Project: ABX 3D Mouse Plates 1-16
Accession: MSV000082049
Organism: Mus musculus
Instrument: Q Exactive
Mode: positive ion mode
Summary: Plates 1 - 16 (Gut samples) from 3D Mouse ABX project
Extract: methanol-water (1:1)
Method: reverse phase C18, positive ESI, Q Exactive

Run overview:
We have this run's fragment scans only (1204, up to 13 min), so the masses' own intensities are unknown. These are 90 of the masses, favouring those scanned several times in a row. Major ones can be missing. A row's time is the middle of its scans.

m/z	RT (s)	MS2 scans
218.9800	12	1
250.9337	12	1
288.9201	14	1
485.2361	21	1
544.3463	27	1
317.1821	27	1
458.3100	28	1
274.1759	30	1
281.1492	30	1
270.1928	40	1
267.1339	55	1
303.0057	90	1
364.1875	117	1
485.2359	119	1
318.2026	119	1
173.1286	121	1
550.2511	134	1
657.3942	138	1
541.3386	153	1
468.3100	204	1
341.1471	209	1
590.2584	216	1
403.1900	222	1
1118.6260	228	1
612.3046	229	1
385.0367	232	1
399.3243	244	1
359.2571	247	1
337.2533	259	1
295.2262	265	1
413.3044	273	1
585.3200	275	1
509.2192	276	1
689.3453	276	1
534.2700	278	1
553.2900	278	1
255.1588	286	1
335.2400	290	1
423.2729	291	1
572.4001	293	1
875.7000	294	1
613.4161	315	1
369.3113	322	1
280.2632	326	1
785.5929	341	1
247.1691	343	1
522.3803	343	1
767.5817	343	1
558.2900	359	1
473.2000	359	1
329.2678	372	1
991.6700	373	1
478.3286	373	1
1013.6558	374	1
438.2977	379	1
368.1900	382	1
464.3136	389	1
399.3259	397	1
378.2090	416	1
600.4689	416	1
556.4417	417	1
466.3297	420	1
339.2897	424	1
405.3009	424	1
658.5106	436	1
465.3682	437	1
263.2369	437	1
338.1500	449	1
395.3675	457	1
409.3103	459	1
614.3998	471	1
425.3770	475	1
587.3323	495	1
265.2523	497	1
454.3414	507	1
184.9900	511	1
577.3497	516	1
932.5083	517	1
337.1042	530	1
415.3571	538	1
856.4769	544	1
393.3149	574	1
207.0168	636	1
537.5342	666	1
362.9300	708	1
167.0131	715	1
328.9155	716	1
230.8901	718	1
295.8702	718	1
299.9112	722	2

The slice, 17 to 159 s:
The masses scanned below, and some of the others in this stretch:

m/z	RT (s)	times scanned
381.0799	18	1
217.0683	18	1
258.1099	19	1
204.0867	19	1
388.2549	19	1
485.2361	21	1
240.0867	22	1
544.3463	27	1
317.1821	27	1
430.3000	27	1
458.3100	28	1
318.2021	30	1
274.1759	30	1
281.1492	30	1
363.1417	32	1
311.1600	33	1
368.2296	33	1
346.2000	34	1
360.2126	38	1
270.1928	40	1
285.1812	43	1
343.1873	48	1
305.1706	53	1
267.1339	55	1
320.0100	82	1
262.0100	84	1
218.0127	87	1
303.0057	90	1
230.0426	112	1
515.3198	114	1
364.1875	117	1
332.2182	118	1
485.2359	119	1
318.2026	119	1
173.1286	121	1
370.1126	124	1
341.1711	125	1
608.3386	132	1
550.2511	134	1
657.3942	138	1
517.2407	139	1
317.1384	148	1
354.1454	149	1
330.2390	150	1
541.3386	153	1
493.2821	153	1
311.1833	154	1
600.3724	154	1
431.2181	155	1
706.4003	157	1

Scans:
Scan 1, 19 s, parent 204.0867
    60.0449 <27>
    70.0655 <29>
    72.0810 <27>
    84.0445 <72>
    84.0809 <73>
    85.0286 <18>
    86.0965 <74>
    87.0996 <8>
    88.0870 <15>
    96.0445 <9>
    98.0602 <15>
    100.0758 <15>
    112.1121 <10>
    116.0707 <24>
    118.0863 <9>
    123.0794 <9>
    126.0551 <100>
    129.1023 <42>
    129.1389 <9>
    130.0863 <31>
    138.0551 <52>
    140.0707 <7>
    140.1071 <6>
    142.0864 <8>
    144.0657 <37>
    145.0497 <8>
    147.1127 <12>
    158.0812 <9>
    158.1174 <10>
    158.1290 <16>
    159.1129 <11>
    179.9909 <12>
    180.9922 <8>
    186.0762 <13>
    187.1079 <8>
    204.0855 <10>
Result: Composition C8H14NO5+; not identified further.
Assigned peaks: 204.0855: C8H14NO5+ precursor; 186.0762: C8H12NO4+ (H2O lost); 158.0812: C7H12NO3+ (CH2O2 lost); 145.0497: C6H9O4+ (C2H5NO lost); 144.0657: C6H10NO3+ (C2H4O2 lost); 142.0864: C7H12NO2+ (CH2O3 lost); 140.0707: C7H10NO2+ (CH2O2 + H2O lost); 138.0551: C7H8NO2+; 130.0863: C6H12NO2+ (C2H2O3 lost); 126.0551: C6H8NO2+ (C2H6O3 lost); 118.0863: C5H12NO2+ (C3H2O3 lost); 116.0707: C5H10NO2+ (C3H4O3 lost); 100.0758: C5H10NO+; 98.0602: C5H8NO+; 96.0445: C5H6NO+; 86.0965: C5H12N+; 85.0286: C4H5O2+; 84.0809: C5H10N+; 84.0445: C4H6NO+; 72.0810: C4H10N+; 70.0655: C4H8N+; 60.0449: C2H6NO+

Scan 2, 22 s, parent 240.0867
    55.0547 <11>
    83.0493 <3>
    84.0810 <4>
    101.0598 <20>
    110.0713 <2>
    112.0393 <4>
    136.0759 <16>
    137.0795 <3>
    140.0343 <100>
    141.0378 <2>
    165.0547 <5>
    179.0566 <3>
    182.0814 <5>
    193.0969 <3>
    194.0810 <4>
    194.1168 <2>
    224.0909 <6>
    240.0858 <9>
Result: Likely formula C11H13NO5 ([M+H]+, ion C11H14NO5+). Class: Pyridines and derivatives.
Assigned peaks: 240.0858: C11H14NO5+ precursor; 194.0810: C10H12NO3+ (CH2O2 lost); 182.0814: C9H12NO3+ (C2H2O2 lost); 165.0547: C9H9O3+ (C2H5NO2 lost); 140.0343: C6H6NO3+; 136.0759: C8H10NO+; 112.0393: C5H6NO2+; 101.0598: C5H9O2+; 84.0810: C5H10N+; 55.0547: C4H7+

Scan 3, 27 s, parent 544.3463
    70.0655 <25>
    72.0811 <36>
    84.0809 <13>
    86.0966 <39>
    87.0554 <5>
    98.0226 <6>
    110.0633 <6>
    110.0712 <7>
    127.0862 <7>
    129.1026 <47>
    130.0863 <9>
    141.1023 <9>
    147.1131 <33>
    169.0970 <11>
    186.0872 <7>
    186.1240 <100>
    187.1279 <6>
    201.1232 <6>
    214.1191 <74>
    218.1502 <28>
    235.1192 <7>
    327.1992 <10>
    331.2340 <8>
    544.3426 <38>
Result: Likely formula C24H45N7O7 ([M+H]+, ion C24H46N7O7+). Class: Carboxylic acids and derivatives.
Ranked candidates for C24H45N7O7 [M+H]+: CCC(C)C(NC(=O)C(NC(=O)C(N)CC(N)=O)C(C)C)C(=O)NC(C)C(=O)NC(CCCCN)C(=O)O (in silico): 11%; none of these: 89%
Assigned peaks: 544.3426: C24H46N7O7+ precursor; 331.2340: C15H31N4O4+; 327.1992: C10H27N6O6+; 235.1192: C11H15N4O2+; 218.1502: C9H20N3O3+; 214.1191: C9H16N3O3+; 201.1232: C9H17N2O3+; 186.1240: C8H16N3O2+; 186.0872: C7H12N3O3+; 169.0970: C8H13N2O2+; 147.1131: C6H15N2O2+; 141.1023: C7H13N2O+; 130.0863: C6H12NO2+; 129.1026: C6H13N2O+; 127.0862: C6H11N2O+; 110.0712: C5H8N3+; 87.0554: C3H7N2O+; 86.0966: C5H12N+; 84.0809: C5H10N+; 72.0811: C4H10N+; 70.0655: C4H8N+

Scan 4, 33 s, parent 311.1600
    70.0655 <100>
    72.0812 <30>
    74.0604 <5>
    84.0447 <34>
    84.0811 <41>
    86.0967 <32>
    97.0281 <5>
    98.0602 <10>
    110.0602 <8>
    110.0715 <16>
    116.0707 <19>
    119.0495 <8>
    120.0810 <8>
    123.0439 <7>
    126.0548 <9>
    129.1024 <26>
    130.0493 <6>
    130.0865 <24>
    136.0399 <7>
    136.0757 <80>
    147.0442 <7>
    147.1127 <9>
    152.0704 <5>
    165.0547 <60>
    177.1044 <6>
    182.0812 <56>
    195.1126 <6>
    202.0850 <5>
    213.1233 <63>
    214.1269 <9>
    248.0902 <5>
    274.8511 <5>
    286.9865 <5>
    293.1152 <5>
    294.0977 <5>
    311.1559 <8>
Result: Best ion formula, uncertain: C15H23N2O5+.
Assigned peaks: 213.1233: C10H17N2O3+ (C5H6O2 lost); 195.1126: C10H15N2O2+; 182.0812: C9H12NO3+; 165.0547: C9H9O3+; 152.0704: C8H10NO2+; 147.1127: C6H15N2O2+; 147.0442: C9H7O2+; 136.0757: C8H10NO+; 136.0399: C7H6NO2+; 130.0865: C6H12NO2+; 130.0493: C5H8NO3+; 129.1024: C6H13N2O+; 126.0548: C6H8NO2+; 123.0439: C7H7O2+; 120.0810: C8H10N+; 119.0495: C8H7O+; 116.0707: C5H10NO2+; 110.0602: C6H8NO+; 98.0602: C5H8NO+; 97.0281: C5H5O2+; 86.0967: C5H12N+; 84.0811: C5H10N+; 84.0447: C4H6NO+; 74.0604: C3H8NO+; 72.0812: C4H10N+; 70.0655: C4H8N+

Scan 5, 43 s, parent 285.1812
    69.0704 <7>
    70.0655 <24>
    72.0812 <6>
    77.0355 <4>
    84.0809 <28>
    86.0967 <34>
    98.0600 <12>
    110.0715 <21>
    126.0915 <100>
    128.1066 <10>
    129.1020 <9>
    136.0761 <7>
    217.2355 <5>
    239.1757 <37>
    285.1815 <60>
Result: Likely formula C14H24N2O4 ([M+H]+, ion C14H25N2O4+).
Assigned peaks: 285.1815: C14H25N2O4+ precursor; 239.1757: C13H23N2O2+ (CH2O2 lost); 136.0761: C8H10NO+; 129.1020: C6H13N2O+; 128.1066: C7H14NO+; 126.0915: C7H12NO+; 98.0600: C5H8NO+; 86.0967: C5H12N+; 84.0809: C5H10N+; 72.0812: C4H10N+; 70.0655: C4H8N+; 69.0704: C5H9+

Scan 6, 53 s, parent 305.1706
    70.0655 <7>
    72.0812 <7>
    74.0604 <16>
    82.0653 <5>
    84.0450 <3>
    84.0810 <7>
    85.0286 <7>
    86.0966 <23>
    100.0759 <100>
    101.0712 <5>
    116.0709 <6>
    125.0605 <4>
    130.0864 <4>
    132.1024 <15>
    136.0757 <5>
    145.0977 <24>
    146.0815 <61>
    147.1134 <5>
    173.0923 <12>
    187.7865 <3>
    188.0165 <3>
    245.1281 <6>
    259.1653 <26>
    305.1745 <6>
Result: Likely formula C13H24N2O6 ([M+H]+, ion C13H25N2O6+).
Ranked candidates for C13H24N2O6 [M+H]+: CCC(C)C(NC(=O)C(NC(C)C(=O)O)C(C)O)C(=O)O (in silico): 5%; CCC(C)C(NC(=O)C(C)NC(C(=O)O)C(C)O)C(=O)O (in silico): 5%; none of these: 90%
Assigned peaks: 305.1745: C13H25N2O6+ precursor; 259.1653: C12H23N2O4+ (CH2O2 lost); 173.0923: C7H13N2O3+; 147.1134: C6H15N2O2+; 146.0815: C6H12NO3+; 145.0977: C6H13N2O2+; 136.0757: C8H10NO+; 132.1024: C6H14NO2+; 130.0864: C6H12NO2+; 116.0709: C5H10NO2+; 101.0712: C4H9N2O+; 100.0759: C5H10NO+; 86.0966: C5H12N+; 85.0286: C4H5O2+; 84.0810: C5H10N+; 82.0653: C5H8N+; 74.0604: C3H8NO+; 72.0812: C4H10N+; 70.0655: C4H8N+

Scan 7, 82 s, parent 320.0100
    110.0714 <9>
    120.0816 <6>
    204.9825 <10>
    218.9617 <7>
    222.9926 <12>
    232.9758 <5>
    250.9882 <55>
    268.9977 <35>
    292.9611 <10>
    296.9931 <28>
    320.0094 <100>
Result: Fragments with one fitting formula: 110.0714 C5H8N3+.

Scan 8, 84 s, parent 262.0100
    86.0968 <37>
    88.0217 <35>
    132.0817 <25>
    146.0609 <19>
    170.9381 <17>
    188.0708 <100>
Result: Not annotated.

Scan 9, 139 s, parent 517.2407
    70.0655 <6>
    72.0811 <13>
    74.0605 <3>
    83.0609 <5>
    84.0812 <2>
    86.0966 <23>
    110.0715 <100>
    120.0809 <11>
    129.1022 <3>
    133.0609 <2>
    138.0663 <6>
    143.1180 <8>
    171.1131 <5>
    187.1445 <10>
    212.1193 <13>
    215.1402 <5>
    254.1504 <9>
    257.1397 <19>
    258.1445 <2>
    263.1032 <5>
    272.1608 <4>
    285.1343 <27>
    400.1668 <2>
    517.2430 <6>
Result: Likely formula C24H32N6O7 ([M+H]+, ion C24H33N6O7+).
Ranked candidates for C24H32N6O7 [M+H]+: CC(C)C(NC(=O)C(Cc1ccccc1)NC(=O)C(N)Cc1cnc[nH]1)C(=O)NC(CC(=O)O)C(=O)O (in silico): 10%; CC(C)C(NC(=O)C(CC(=O)O)NC(=O)C(Cc1ccccc1)NC(=O)C(N)Cc1cnc[nH]1)C(=O)O (in silico): 8%; none of these: 82%
Assigned peaks: 517.2430: C24H33N6O7+ precursor; 254.1504: C12H20N3O3+; 215.1402: C10H19N2O3+; 212.1193: C13H14N3+; 187.1445: C9H19N2O2+; 171.1131: C8H15N2O2+; 143.1180: C7H15N2O+; 138.0663: C6H8N3O+; 120.0809: C8H10N+; 110.0715: C5H8N3+; 86.0966: C5H12N+; 83.0609: C4H7N2+; 72.0811: C4H10N+; 70.0655: C4H8N+

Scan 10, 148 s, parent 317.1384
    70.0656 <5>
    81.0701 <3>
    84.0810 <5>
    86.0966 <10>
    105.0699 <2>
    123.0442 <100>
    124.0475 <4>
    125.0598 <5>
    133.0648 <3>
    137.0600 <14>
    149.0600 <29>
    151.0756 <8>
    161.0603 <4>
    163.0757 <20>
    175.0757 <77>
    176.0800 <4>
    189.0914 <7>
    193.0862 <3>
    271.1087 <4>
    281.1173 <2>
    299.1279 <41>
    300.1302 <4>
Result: Composition C18H21O5+; not identified further.
Assigned peaks: 299.1279: C18H19O4+ (H2O lost); 189.0914: C12H13O2+; 175.0757: C11H11O2+; 163.0757: C10H11O2+; 161.0603: C10H9O2+; 151.0756: C9H11O2+; 149.0600: C9H9O2+; 137.0600: C8H9O2+; 125.0598: C7H9O2+; 123.0442: C7H7O2+

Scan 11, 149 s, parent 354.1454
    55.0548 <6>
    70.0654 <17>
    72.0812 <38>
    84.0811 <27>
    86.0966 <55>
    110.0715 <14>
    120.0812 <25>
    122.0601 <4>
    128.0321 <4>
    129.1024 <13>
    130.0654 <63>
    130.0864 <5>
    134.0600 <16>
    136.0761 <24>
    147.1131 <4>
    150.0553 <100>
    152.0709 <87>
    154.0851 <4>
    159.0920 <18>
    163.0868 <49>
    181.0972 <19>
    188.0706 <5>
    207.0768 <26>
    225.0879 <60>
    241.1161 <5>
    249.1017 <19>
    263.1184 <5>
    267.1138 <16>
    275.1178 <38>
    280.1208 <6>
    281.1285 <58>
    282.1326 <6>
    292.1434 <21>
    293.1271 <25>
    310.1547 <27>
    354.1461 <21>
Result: Likely formula C19H19N3O4 ([M+H]+, ion C19H20N3O4+).
Ranked candidates for C19H19N3O4 [M+H]+: Cc1ncc(CO)c(C2NC(C(=O)O)Cc3c2[nH]c2ccccc32)c1O: 46%; Cc1ncc(CO)c(C=NC(Cc2c[nH]c3ccccc23)C(=O)O)c1O: 9%; O=C(O)C1=CC(=CC=NC(Cc2c[nH]c3ccccc23)C(=O)O)CCN1: 3%; none of these: 42%
Assigned peaks: 354.1461: C19H20N3O4+ precursor; 310.1547: C18H20N3O2+ (CO2 lost); 292.1434: C18H18N3O+ (CH2O3 lost); 281.1285: C17H17N2O2+ (C2H3NO2 lost); 275.1178: C18H15N2O+ (CH5NO3 lost); 267.1138: C16H15N2O2+ (C3H5NO2 lost); 263.1184: C17H15N2O+ (C2H5NO3 lost); 249.1017: C16H13N2O+; 225.0879: C10H13N2O4+; 207.0768: C10H11N2O3+; 188.0706: C11H10NO2+; 181.0972: C9H13N2O2+; 163.0868: C9H11N2O+; 159.0920: C10H11N2+; 152.0709: C8H10NO2+; 150.0553: C8H8NO2+; 136.0761: C8H10NO+; 134.0600: C8H8NO+; 130.0864: C6H12NO2+; 130.0654: C9H8N+; 129.1024: C6H13N2O+; 120.0812: C8H10N+; 110.0715: C5H8N3+; 86.0966: C5H12N+; 84.0811: C5H10N+; 72.0812: C4H10N+; 70.0654: C4H8N+; 55.0548: C4H7+

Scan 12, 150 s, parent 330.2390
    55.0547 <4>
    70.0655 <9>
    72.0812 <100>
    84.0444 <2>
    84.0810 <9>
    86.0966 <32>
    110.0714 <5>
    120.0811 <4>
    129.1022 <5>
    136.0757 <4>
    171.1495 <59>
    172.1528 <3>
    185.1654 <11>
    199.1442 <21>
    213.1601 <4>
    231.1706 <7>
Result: Likely formula C16H31N3O4 ([M+H]+, ion C16H32N3O4+).
Ranked candidates for C16H31N3O4 [M+H]+: Val-Val-Leu, CC(C)CC(NC(=O)C(NC(=O)C(N)C(C)C)C(C)C)C(=O)O: 29%; Val-Val-Ile, CCC(C)C(NC(=O)C(NC(=O)C(N)C(C)C)C(C)C)C(=O)O: 18%; none of these: 53%
Assigned peaks: 231.1706: C11H23N2O3+ (C5H9NO lost); 213.1601: C11H21N2O2+; 199.1442: C10H19N2O2+; 185.1654: C10H21N2O+; 171.1495: C9H19N2O+; 136.0757: C8H10NO+; 129.1022: C6H13N2O+; 120.0811: C8H10N+; 110.0714: C5H8N3+; 86.0966: C5H12N+; 84.0810: C5H10N+; 72.0812: C4H10N+; 70.0655: C4H8N+; 55.0547: C4H7+

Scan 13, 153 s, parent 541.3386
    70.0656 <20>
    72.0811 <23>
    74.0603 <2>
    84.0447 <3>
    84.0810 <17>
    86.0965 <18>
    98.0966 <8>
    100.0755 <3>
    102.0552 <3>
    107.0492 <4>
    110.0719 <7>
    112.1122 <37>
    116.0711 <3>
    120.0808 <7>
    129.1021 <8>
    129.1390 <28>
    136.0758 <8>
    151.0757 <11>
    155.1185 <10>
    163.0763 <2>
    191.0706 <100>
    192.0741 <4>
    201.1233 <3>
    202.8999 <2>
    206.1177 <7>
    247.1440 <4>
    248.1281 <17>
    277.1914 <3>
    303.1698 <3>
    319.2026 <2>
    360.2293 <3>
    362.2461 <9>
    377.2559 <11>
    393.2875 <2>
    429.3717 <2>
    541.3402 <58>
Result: Likely formula C30H44N4O5 ([M+H]+, ion C30H45N4O5+).
Assigned peaks: 541.3402: C30H45N4O5+ precursor; 377.2559: C20H33N4O3+; 248.1281: C14H18NO3+; 247.1440: C14H19N2O2+; 206.1177: C12H16NO2+; 191.0706: C11H11O3+; 155.1185: C8H15N2O+; 151.0757: C9H11O2+; 136.0758: C8H10NO+; 129.1390: C7H17N2+; 129.1021: C6H13N2O+; 120.0808: C8H10N+; 112.1122: C7H14N+; 110.0719: C5H8N3+; 98.0966: C6H12N+; 86.0965: C5H12N+; 84.0810: C5H10N+; 72.0811: C4H10N+; 70.0656: C4H8N+

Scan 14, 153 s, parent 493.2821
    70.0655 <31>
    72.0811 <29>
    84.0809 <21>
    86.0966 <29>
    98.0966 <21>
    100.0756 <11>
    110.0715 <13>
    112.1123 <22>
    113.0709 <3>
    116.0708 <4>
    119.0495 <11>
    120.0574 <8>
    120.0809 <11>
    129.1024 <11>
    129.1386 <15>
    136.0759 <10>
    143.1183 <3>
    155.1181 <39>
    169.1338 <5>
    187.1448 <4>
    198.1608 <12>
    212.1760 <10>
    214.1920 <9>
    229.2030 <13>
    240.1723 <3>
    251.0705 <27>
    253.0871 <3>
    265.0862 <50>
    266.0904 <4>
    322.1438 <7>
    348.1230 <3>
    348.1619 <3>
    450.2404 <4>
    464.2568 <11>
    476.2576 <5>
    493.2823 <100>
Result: Best ion formula, uncertain: C28H37N4O4+.
Ranked candidates for C28H36N4O4 [M+H]+: O=C1C2c3cc(ccc3OC2c2ccc(O)cc2)C2CC(O)=NCCCN1CCCCNCCCN2: 21%; none of these: 79%
Assigned peaks: 493.2823: C28H37N4O4+ precursor; 464.2568: C27H34N3O4+ (CH3N lost); 450.2404: C26H32N3O4+ (C2H5N lost); 348.1230: C21H18NO4+; 322.1438: C20H20NO3+; 265.0862: C17H13O3+; 253.0871: C16H13O3+; 251.0705: C16H11O3+; 229.2030: C11H25N4O+; 214.1920: C11H24N3O+; 212.1760: C11H22N3O+; 198.1608: C10H20N3O+; 187.1448: C9H19N2O2+; 169.1338: C9H17N2O+; 155.1181: C8H15N2O+; 143.1183: C7H15N2O+; 136.0759: C8H10NO+; 129.1386: C7H17N2+; 129.1024: C6H13N2O+; 120.0809: C8H10N+; 120.0574: C8H8O+•; 119.0495: C8H7O+; 116.0708: C5H10NO2+; 113.0709: C5H9N2O+; 112.1123: C7H14N+; 110.0715: C5H8N3+; 100.0756: C5H10NO+; 98.0966: C6H12N+; 86.0966: C5H12N+; 84.0809: C5H10N+; 72.0811: C4H10N+; 70.0655: C4H8N+

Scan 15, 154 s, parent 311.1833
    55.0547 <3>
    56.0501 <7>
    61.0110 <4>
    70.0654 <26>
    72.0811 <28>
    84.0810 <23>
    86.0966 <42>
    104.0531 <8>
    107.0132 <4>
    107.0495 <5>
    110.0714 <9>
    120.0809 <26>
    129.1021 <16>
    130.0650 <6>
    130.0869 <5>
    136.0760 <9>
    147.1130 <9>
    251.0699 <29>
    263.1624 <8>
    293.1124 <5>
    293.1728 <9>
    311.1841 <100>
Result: Neutral losses: H2O to 293.1728. Fragments with one fitting formula: 147.1130 C6H15N2O2+, 136.0760 C8H10NO+, 130.0869 C6H12NO2+, 130.0650 C9H8N+, 120.0809 C8H10N+, 110.0714 C5H8N3+, 107.0495 C7H7O+, 86.0966 C5H12N+, 84.0810 C5H10N+, 72.0811 C4H10N+, 70.0654 C4H8N+, 56.0501 C3H6N+, 55.0547 C4H7+.

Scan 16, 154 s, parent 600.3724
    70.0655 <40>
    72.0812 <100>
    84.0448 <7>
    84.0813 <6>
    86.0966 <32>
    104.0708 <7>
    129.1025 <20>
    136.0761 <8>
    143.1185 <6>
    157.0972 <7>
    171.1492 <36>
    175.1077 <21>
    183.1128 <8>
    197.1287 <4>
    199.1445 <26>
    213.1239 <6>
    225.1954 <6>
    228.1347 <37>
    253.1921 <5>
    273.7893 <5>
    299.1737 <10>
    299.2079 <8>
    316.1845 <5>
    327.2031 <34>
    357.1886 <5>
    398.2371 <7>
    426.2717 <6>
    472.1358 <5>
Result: Likely formula C27H49N7O8 ([M+H]+, ion C27H50N7O8+).
Assigned peaks: 426.2717: C20H36N5O5+; 398.2371: C13H32N7O7+; 357.1886: C14H25N6O5+; 316.1845: C9H26N5O7+; 299.2079: C14H27N4O3+; 253.1921: C14H25N2O2+; 228.1347: C10H18N3O3+; 213.1239: C10H17N2O3+; 199.1445: C10H19N2O2+; 197.1287: C10H17N2O2+; 183.1128: C9H15N2O2+; 175.1077: C7H15N2O3+; 171.1492: C9H19N2O+; 157.0972: C7H13N2O2+; 143.1185: C7H15N2O+; 136.0761: C8H10NO+; 129.1025: C6H13N2O+; 104.0708: C4H10NO2+; 86.0966: C5H12N+; 84.0813: C5H10N+; 84.0448: C4H6NO+; 72.0812: C4H10N+; 70.0655: C4H8N+

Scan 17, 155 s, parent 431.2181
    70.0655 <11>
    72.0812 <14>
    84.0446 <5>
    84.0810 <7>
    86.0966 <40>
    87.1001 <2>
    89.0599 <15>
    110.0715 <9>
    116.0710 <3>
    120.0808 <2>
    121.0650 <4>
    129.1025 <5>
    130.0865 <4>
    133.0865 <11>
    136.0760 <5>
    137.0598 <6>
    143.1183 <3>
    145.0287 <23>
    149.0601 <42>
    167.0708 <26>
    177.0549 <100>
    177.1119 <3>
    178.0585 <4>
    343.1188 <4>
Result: Best ion formula, uncertain: C23H31N2O6+. The call may need more than this one scan.
Ranked candidates for C23H30N2O6 [M+H]+: COc1cc(CCC(=O)NCCCCNC(=O)CCc2ccc(O)c(O)c2)ccc1O (in silico): 11%; none of these: 89%
Assigned peaks: 343.1188: C19H19O6+ (C4H12N2 lost); 177.0549: C10H9O3+; 167.0708: C9H11O3+; 149.0601: C9H9O2+; 145.0287: C9H5O2+; 137.0598: C8H9O2+; 136.0760: C8H10NO+; 130.0865: C6H12NO2+; 129.1025: C6H13N2O+; 86.0966: C5H12N+; 84.0810: C5H10N+; 84.0446: C4H6NO+; 72.0812: C4H10N+; 70.0655: C4H8N+

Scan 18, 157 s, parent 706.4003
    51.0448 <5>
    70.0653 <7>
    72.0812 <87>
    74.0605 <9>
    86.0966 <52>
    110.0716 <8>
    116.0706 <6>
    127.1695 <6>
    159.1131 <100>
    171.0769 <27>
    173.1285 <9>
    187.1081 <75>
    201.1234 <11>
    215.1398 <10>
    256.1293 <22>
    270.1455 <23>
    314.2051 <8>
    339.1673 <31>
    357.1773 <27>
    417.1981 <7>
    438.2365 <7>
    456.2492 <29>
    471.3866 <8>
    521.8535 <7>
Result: Best ion formula, uncertain: C30H56N7O12+. This scan alone may not settle the call.
Ranked candidates for C30H55N7O12 [M+H]+: CC(C)CC(NC(=O)C(NC(=O)C(CO)NC(=O)C(NC(=O)C(NC(=O)C(N)CO)C(C)C)C(C)O)C(C)C)C(=O)NC(C(=O)O)C(C)O (in silico): 11%; none of these: 89%
Assigned peaks: 339.1673: C15H23N4O5+; 314.2051: C10H28N5O6+; 256.1293: C11H18N3O4+; 215.1398: C10H19N2O3+; 201.1234: C9H17N2O3+; 187.1081: C8H15N2O3+; 173.1285: C8H17N2O2+; 171.0769: C7H11N2O3+; 159.1131: C7H15N2O2+; 116.0706: C5H10NO2+; 110.0716: C5H8N3+; 86.0966: C5H12N+; 74.0605: C3H8NO+; 72.0812: C4H10N+; 70.0653: C4H8N+

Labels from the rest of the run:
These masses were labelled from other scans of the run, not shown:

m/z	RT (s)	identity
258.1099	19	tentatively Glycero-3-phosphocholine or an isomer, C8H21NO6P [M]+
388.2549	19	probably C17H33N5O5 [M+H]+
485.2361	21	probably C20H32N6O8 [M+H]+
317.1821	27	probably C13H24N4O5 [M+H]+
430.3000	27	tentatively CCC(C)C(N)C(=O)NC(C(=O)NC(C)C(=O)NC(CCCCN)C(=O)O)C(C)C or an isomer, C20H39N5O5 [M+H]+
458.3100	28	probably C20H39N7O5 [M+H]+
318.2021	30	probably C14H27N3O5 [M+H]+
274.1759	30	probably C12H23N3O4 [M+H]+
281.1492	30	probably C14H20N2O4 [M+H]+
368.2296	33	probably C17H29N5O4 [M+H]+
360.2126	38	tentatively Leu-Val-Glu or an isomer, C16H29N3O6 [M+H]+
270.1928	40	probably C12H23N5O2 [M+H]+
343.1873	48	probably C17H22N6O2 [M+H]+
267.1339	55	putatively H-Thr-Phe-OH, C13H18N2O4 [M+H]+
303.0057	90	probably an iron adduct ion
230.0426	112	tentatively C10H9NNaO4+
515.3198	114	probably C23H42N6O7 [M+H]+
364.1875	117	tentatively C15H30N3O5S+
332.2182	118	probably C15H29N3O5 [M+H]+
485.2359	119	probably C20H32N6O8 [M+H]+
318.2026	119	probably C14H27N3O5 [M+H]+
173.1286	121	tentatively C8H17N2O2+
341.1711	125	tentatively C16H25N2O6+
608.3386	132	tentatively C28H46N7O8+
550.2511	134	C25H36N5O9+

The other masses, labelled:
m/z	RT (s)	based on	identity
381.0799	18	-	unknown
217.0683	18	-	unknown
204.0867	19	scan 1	C8H14NO5+
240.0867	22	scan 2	probably C11H13NO5 [M+H]+
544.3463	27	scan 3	probably C24H45N7O7 [M+H]+
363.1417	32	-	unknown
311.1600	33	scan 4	tentatively C15H23N2O5+
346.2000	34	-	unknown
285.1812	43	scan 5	probably C14H24N2O4 [M+H]+
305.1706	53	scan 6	probably C13H24N2O6 [M+H]+
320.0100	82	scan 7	unknown
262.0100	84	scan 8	unknown
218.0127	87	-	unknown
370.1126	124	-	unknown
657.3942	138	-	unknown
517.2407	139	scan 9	probably C24H32N6O7 [M+H]+
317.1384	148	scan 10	C18H21O5+
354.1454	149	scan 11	probably C19H19N3O4 [M+H]+
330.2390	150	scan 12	probably C16H31N3O4 [M+H]+
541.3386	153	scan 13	probably C30H44N4O5 [M+H]+
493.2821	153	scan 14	tentatively C28H37N4O4+
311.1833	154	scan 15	unknown
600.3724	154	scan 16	probably C27H49N7O8 [M+H]+
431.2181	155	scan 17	tentatively C23H31N2O6+
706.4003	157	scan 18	tentatively C30H56N7O12+